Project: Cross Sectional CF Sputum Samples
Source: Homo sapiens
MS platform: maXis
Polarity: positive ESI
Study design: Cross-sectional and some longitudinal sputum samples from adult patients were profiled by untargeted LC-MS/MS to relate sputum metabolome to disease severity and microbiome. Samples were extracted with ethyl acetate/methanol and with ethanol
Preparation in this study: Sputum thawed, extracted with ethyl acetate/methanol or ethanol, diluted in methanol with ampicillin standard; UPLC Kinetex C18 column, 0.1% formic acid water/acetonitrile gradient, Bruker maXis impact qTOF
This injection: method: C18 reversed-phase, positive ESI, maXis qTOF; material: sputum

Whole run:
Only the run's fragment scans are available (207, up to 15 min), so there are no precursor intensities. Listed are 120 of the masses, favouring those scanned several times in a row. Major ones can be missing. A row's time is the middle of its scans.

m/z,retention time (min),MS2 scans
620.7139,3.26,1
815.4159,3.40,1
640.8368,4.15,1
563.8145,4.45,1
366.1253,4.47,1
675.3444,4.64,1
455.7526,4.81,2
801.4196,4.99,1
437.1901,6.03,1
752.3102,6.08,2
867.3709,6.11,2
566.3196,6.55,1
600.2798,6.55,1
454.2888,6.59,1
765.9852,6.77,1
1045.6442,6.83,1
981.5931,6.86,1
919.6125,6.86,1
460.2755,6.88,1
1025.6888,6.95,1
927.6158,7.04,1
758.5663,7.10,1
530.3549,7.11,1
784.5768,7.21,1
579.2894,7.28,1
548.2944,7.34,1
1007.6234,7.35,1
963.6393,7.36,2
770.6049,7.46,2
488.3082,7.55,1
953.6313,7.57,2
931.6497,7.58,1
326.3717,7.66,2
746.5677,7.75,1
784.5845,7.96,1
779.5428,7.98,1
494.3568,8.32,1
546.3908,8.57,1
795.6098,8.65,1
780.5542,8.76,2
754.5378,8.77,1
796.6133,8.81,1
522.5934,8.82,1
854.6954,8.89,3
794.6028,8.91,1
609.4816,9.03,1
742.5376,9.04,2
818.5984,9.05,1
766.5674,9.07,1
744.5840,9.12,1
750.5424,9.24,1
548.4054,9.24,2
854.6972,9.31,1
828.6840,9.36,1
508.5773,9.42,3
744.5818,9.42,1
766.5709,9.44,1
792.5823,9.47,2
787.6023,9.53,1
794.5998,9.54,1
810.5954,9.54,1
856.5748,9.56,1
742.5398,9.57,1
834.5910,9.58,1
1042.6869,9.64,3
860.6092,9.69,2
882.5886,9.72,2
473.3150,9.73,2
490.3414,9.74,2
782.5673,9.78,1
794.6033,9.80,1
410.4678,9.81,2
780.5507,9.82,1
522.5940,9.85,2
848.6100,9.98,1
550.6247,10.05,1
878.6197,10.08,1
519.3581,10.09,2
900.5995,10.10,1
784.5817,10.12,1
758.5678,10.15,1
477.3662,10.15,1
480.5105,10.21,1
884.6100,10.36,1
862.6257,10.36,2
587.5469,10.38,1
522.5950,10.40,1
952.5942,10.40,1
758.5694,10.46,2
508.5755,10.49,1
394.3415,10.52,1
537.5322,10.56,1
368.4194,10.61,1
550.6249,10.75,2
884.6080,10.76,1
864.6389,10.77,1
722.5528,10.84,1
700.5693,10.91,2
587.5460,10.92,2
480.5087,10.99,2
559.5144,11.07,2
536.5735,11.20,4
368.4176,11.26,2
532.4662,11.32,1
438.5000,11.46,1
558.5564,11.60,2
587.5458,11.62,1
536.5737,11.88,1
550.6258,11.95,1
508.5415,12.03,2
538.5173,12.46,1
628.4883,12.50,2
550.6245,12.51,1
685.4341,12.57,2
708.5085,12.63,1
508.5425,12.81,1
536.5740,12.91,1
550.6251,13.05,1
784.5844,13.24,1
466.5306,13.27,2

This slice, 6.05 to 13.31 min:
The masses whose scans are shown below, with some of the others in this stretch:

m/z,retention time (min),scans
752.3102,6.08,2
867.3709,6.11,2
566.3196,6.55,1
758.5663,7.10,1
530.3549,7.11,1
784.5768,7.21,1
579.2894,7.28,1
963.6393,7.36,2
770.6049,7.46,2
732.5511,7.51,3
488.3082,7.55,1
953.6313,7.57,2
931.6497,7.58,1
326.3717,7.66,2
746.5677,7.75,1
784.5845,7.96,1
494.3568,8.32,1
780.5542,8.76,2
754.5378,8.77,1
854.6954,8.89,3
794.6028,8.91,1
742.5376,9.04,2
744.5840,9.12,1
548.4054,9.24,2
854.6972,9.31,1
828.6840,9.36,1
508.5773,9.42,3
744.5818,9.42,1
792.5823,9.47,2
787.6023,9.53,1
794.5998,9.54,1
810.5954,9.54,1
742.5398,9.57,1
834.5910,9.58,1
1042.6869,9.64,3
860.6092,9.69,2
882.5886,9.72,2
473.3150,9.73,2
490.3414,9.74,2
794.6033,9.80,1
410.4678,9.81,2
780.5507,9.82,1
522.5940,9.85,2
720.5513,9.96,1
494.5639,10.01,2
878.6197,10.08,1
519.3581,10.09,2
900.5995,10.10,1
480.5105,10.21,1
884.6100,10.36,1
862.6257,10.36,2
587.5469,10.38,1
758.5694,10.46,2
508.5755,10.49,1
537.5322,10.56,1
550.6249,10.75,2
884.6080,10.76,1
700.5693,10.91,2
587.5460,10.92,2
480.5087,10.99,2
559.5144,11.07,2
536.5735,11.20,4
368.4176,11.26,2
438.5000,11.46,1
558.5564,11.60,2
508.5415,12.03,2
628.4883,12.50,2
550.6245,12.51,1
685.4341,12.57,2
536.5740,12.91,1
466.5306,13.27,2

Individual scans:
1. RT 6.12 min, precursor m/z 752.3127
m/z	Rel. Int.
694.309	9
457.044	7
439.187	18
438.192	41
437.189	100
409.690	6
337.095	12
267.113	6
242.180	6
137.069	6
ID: Not annotated.

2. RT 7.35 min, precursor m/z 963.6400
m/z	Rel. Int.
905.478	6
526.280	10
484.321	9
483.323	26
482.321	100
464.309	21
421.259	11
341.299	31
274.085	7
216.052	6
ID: Ion formula probably C46H97N2O14P2+. A better scan would help confirm this. (p = 0.69)

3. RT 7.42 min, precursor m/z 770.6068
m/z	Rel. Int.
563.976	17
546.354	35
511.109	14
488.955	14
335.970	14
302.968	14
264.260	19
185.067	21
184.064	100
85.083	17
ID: Ion formula probably C44H85NO7P+. A better scan would help confirm this.

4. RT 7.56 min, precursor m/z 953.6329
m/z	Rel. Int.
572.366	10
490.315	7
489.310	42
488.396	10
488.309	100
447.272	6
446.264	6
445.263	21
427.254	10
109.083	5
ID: Ion formula probably C46H96N2NaO12P2+. This ion alone may not settle the call. (p = 0.84)

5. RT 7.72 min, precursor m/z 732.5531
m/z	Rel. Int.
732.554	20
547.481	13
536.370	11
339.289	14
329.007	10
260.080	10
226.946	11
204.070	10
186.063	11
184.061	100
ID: Ion formula probably C40H79NO8P+. (p = 0.60).
Fragment ions:
- 260.080: C11H17O5P+•
- 339.289: C21H39O3+
- 536.370: C27H55NO7P+
- 732.554: C40H79NO8P+ (precursor)

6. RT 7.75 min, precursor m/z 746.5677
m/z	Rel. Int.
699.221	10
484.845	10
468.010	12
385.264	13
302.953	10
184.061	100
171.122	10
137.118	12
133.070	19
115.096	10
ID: Ion C41H81NO8P+, likely [M+H]+ of C41H80NO8P; structure open. (p = 0.75)

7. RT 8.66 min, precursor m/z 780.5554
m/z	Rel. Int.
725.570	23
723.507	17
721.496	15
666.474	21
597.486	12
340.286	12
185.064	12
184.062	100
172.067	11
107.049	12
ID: Ion formula probably C44H79NO8P+. A better scan would help confirm this.

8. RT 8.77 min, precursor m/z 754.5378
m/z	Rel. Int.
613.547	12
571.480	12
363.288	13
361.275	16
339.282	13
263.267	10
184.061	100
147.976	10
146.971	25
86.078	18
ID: Ion formula probably C42H77NO8P+. (p = 0.75).
Fragment ions:
- 361.275: C23H37O3+
- 363.288: C23H39O3+

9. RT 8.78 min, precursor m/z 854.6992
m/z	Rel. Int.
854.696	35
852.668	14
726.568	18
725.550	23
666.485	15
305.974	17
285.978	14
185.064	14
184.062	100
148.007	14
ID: Ion formula probably C50H97NO7P+. A better scan would help confirm this.

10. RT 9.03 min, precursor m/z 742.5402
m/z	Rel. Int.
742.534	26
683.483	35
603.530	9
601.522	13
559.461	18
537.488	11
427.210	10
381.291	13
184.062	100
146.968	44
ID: Ion formula probably C41H77NO8P+. A better scan would help confirm this.

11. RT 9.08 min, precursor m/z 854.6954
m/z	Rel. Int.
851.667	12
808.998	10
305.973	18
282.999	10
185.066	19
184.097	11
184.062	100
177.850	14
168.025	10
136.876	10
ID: Ion formula probably C50H97NO7P+. A better scan would help confirm this.

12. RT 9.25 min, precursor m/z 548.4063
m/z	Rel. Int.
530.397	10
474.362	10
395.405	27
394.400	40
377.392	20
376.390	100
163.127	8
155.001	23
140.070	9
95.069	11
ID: Ion formula probably C29H59NO6P+. A better scan would help confirm this.

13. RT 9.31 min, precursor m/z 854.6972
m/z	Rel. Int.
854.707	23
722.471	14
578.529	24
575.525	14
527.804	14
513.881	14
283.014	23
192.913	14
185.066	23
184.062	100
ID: Ion formula probably C50H97NO7P+. A better scan would help confirm this. Some main peaks are unassigned, so the spectrum may be mixed.

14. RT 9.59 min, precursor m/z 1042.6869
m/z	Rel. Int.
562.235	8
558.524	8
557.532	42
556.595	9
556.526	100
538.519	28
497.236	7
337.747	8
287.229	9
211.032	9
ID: Ion formula probably C52H100NO19+. Some main peaks are unassigned, so the spectrum may be mixed.

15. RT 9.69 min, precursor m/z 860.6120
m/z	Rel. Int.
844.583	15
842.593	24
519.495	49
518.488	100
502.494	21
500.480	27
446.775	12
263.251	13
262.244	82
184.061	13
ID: Ion formula probably C46H86NO13+.

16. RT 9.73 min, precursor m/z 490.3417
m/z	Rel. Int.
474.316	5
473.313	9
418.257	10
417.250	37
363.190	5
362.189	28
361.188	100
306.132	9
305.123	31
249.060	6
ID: Ion formula probably C29H49NO3P+. A better scan would help confirm this. Some main peaks are unassigned, so the spectrum may be mixed.

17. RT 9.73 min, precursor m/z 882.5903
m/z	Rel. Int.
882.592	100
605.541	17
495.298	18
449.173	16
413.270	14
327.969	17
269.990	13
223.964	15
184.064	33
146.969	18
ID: Ion formula C46H85NNaO13+; adduct and structure open. This ion alone may not settle the call.

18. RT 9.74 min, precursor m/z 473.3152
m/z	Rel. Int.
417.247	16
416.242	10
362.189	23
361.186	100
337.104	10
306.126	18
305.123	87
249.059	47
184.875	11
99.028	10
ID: Ion formula probably C29H46O3P+. A better scan would help confirm this. Some main peaks are unassigned, so the spectrum may be mixed.

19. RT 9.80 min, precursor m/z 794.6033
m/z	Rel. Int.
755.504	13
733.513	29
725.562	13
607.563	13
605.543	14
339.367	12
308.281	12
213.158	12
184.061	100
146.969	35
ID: Ion formula probably C46H85NO7P+. A better scan would help confirm this.

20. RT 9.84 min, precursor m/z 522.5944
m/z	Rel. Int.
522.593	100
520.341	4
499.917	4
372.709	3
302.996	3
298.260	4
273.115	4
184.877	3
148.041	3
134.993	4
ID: Ion formula probably C36H76N+. A better scan would help confirm this.

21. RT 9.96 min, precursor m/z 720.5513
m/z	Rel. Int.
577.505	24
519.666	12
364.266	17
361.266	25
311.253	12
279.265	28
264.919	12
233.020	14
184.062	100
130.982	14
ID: Ion formula C39H79NO8P+; adduct and structure open. A better scan would help confirm this. Some main peaks are unassigned, so the spectrum may be mixed.

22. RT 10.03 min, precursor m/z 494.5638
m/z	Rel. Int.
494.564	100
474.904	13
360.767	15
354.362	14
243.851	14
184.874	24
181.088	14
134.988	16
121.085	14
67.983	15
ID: Ion formula probably C34H72N+. A better scan would help confirm this. Some main peaks are unassigned, so the spectrum may be mixed.

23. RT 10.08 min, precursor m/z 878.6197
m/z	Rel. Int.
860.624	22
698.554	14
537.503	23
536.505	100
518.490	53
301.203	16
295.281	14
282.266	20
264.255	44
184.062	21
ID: A weak lead: Hex2Cer 34:1;O3, C46H87NO14, [M+H]+. A better scan would help confirm this. (p = 0.83).
Fragment ions:
- 301.203: C19H27NO2+•
- 518.490: C34H64NO2+
- 536.505: C34H66NO3+
- 698.554: C40H76NO8+

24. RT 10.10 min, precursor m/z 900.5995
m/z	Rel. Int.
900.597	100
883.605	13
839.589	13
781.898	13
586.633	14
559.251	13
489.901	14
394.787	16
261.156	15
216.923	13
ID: Comes out with scan 23, and the two masses fit one molecule, C46H87NO14, as [M+H]+ there and [M+Na]+ here. So this ion is probably C46H87NNaO14+.

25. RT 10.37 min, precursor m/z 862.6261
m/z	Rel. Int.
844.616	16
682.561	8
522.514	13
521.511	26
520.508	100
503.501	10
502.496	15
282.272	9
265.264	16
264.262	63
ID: A weak lead: Hex2Cer 34:1;O2, C46H87NO13, [M+H]+. A better scan would help confirm this. (p = 0.69).
Fragment ions:
- 502.496: C34H64NO+
- 520.508: C34H66NO2+
- 682.561: C40H76NO7+
- 844.616: C46H86NO12+ (H2O lost)

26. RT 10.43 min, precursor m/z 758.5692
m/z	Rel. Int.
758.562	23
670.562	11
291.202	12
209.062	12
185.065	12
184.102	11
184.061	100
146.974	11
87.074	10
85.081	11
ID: [M+H]+ of PC 34:2, C42H80NO8P. A better scan would help confirm this. (p = 0.92)

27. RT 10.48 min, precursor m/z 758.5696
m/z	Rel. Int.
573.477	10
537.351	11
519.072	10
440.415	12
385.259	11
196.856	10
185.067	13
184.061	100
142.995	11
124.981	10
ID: Ion formula probably C42H81NO8P+. (p = 0.58).
Fragment ions:
- 537.351: C27H54O8P+

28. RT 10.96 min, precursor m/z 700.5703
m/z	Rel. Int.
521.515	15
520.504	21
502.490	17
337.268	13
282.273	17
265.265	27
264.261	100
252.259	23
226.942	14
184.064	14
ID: Ion formula C40H78NO8+; adduct and structure open. A better scan would help confirm this. Some main peaks are unassigned, so the spectrum may be mixed.

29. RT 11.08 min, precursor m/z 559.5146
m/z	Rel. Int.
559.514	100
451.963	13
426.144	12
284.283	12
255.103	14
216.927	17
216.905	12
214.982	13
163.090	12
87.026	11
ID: Ion formula probably C34H68N2NaO2+. This ion alone may not settle the call. Some main peaks are unassigned, so the spectrum may be mixed.

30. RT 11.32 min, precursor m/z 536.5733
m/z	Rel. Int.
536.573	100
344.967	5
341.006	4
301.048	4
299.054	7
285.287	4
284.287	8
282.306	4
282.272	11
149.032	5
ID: Ion formula probably C36H74NO+. The call may need more than this one scan.

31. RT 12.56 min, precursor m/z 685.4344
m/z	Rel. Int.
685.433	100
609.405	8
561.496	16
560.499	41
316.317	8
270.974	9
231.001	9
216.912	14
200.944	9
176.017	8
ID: Ion formula C42H63NaO4P+; adduct and structure open. This ion alone may not settle the call.

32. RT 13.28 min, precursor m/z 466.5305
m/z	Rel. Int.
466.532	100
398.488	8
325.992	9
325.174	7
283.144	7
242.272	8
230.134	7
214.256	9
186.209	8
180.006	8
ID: Ion formula probably C32H68N+. A better scan would help confirm this.

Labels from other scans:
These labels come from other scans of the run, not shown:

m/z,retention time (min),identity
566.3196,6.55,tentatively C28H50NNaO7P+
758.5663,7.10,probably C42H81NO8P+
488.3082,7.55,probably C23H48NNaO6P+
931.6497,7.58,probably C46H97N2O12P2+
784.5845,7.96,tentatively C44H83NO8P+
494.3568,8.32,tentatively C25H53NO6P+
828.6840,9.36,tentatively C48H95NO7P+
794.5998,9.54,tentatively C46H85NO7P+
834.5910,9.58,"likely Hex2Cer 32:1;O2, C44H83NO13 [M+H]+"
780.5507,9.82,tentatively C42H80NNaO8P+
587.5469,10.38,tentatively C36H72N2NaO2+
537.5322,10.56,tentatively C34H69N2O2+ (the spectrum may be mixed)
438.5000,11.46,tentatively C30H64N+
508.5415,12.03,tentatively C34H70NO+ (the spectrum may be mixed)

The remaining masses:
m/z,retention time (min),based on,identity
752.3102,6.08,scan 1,unknown
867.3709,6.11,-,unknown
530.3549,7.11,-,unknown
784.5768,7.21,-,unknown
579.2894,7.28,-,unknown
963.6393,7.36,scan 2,tentatively C46H97N2O14P2+
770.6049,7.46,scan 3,tentatively C44H85NO7P+
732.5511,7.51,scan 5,tentatively C40H79NO8P+
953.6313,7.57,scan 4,tentatively C46H96N2NaO12P2+
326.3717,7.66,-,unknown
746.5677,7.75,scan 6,probably C41H80NO8P [M+H]+
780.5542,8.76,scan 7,tentatively C44H79NO8P+
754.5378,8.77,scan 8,tentatively C42H77NO8P+
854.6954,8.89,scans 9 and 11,tentatively C50H97NO7P+
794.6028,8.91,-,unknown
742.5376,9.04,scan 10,tentatively C41H77NO8P+
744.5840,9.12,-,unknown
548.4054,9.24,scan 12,tentatively C29H59NO6P+
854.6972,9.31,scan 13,tentatively C50H97NO7P+ (the spectrum may be mixed)
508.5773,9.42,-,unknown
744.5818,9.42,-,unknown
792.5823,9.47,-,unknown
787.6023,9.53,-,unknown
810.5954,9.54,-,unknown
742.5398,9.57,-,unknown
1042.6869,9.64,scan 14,tentatively C52H100NO19+ (the spectrum may be mixed)
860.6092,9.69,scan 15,tentatively C46H86NO13+
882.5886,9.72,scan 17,probably C46H85NNaO13+
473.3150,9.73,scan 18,tentatively C29H46O3P+ (the spectrum may be mixed)
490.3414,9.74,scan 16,tentatively C29H49NO3P+ (the spectrum may be mixed)
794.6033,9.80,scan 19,tentatively C46H85NO7P+
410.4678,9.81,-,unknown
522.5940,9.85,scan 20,tentatively C36H76N+
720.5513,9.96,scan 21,probably C39H79NO8P+ (the spectrum may be mixed)
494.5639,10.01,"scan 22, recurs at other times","tentatively C34H72N+ (the spectrum may be mixed) (perhaps background, or a peak's tail)"
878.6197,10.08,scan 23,"tentatively Hex2Cer 34:1;O3, C46H87NO14 [M+H]+"
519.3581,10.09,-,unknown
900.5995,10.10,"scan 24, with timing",probably [M+Na]+ of the molecule that gives 878.6197 (tentatively Hex2Cer 34:1;O3)
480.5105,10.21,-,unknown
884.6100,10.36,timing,probably [M+Na]+ of the molecule that gives 862.6257 (tentatively Hex2Cer 34:1;O2)
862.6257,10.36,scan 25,"tentatively Hex2Cer 34:1;O2, C46H87NO13 [M+H]+"
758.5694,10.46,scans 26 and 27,"likely PC 34:2, C42H80NO8P [M+H]+"
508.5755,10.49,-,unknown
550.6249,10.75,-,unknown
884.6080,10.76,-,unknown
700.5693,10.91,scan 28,probably C40H78NO8+ (the spectrum may be mixed)
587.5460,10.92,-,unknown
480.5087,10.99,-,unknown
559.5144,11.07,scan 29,tentatively C34H68N2NaO2+ (the spectrum may be mixed)
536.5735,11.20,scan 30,tentatively C36H74NO+
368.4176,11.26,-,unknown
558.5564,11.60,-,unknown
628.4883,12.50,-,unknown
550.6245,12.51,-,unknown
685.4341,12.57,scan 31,probably C42H63NaO4P+
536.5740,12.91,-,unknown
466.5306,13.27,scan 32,tentatively C32H68N+

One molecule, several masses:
- At 10.08 min, 2 masses probably come from one molecule, tentatively Hex2Cer 34:1;O3 (C46H87NO14): 878.6197 [M+H]+ and 900.5995 [M+Na]+.
- At 10.36 min, 2 masses probably come from one molecule, tentatively Hex2Cer 34:1;O2 (C46H87NO13): 862.6257 [M+H]+ and 884.6100 [M+Na]+.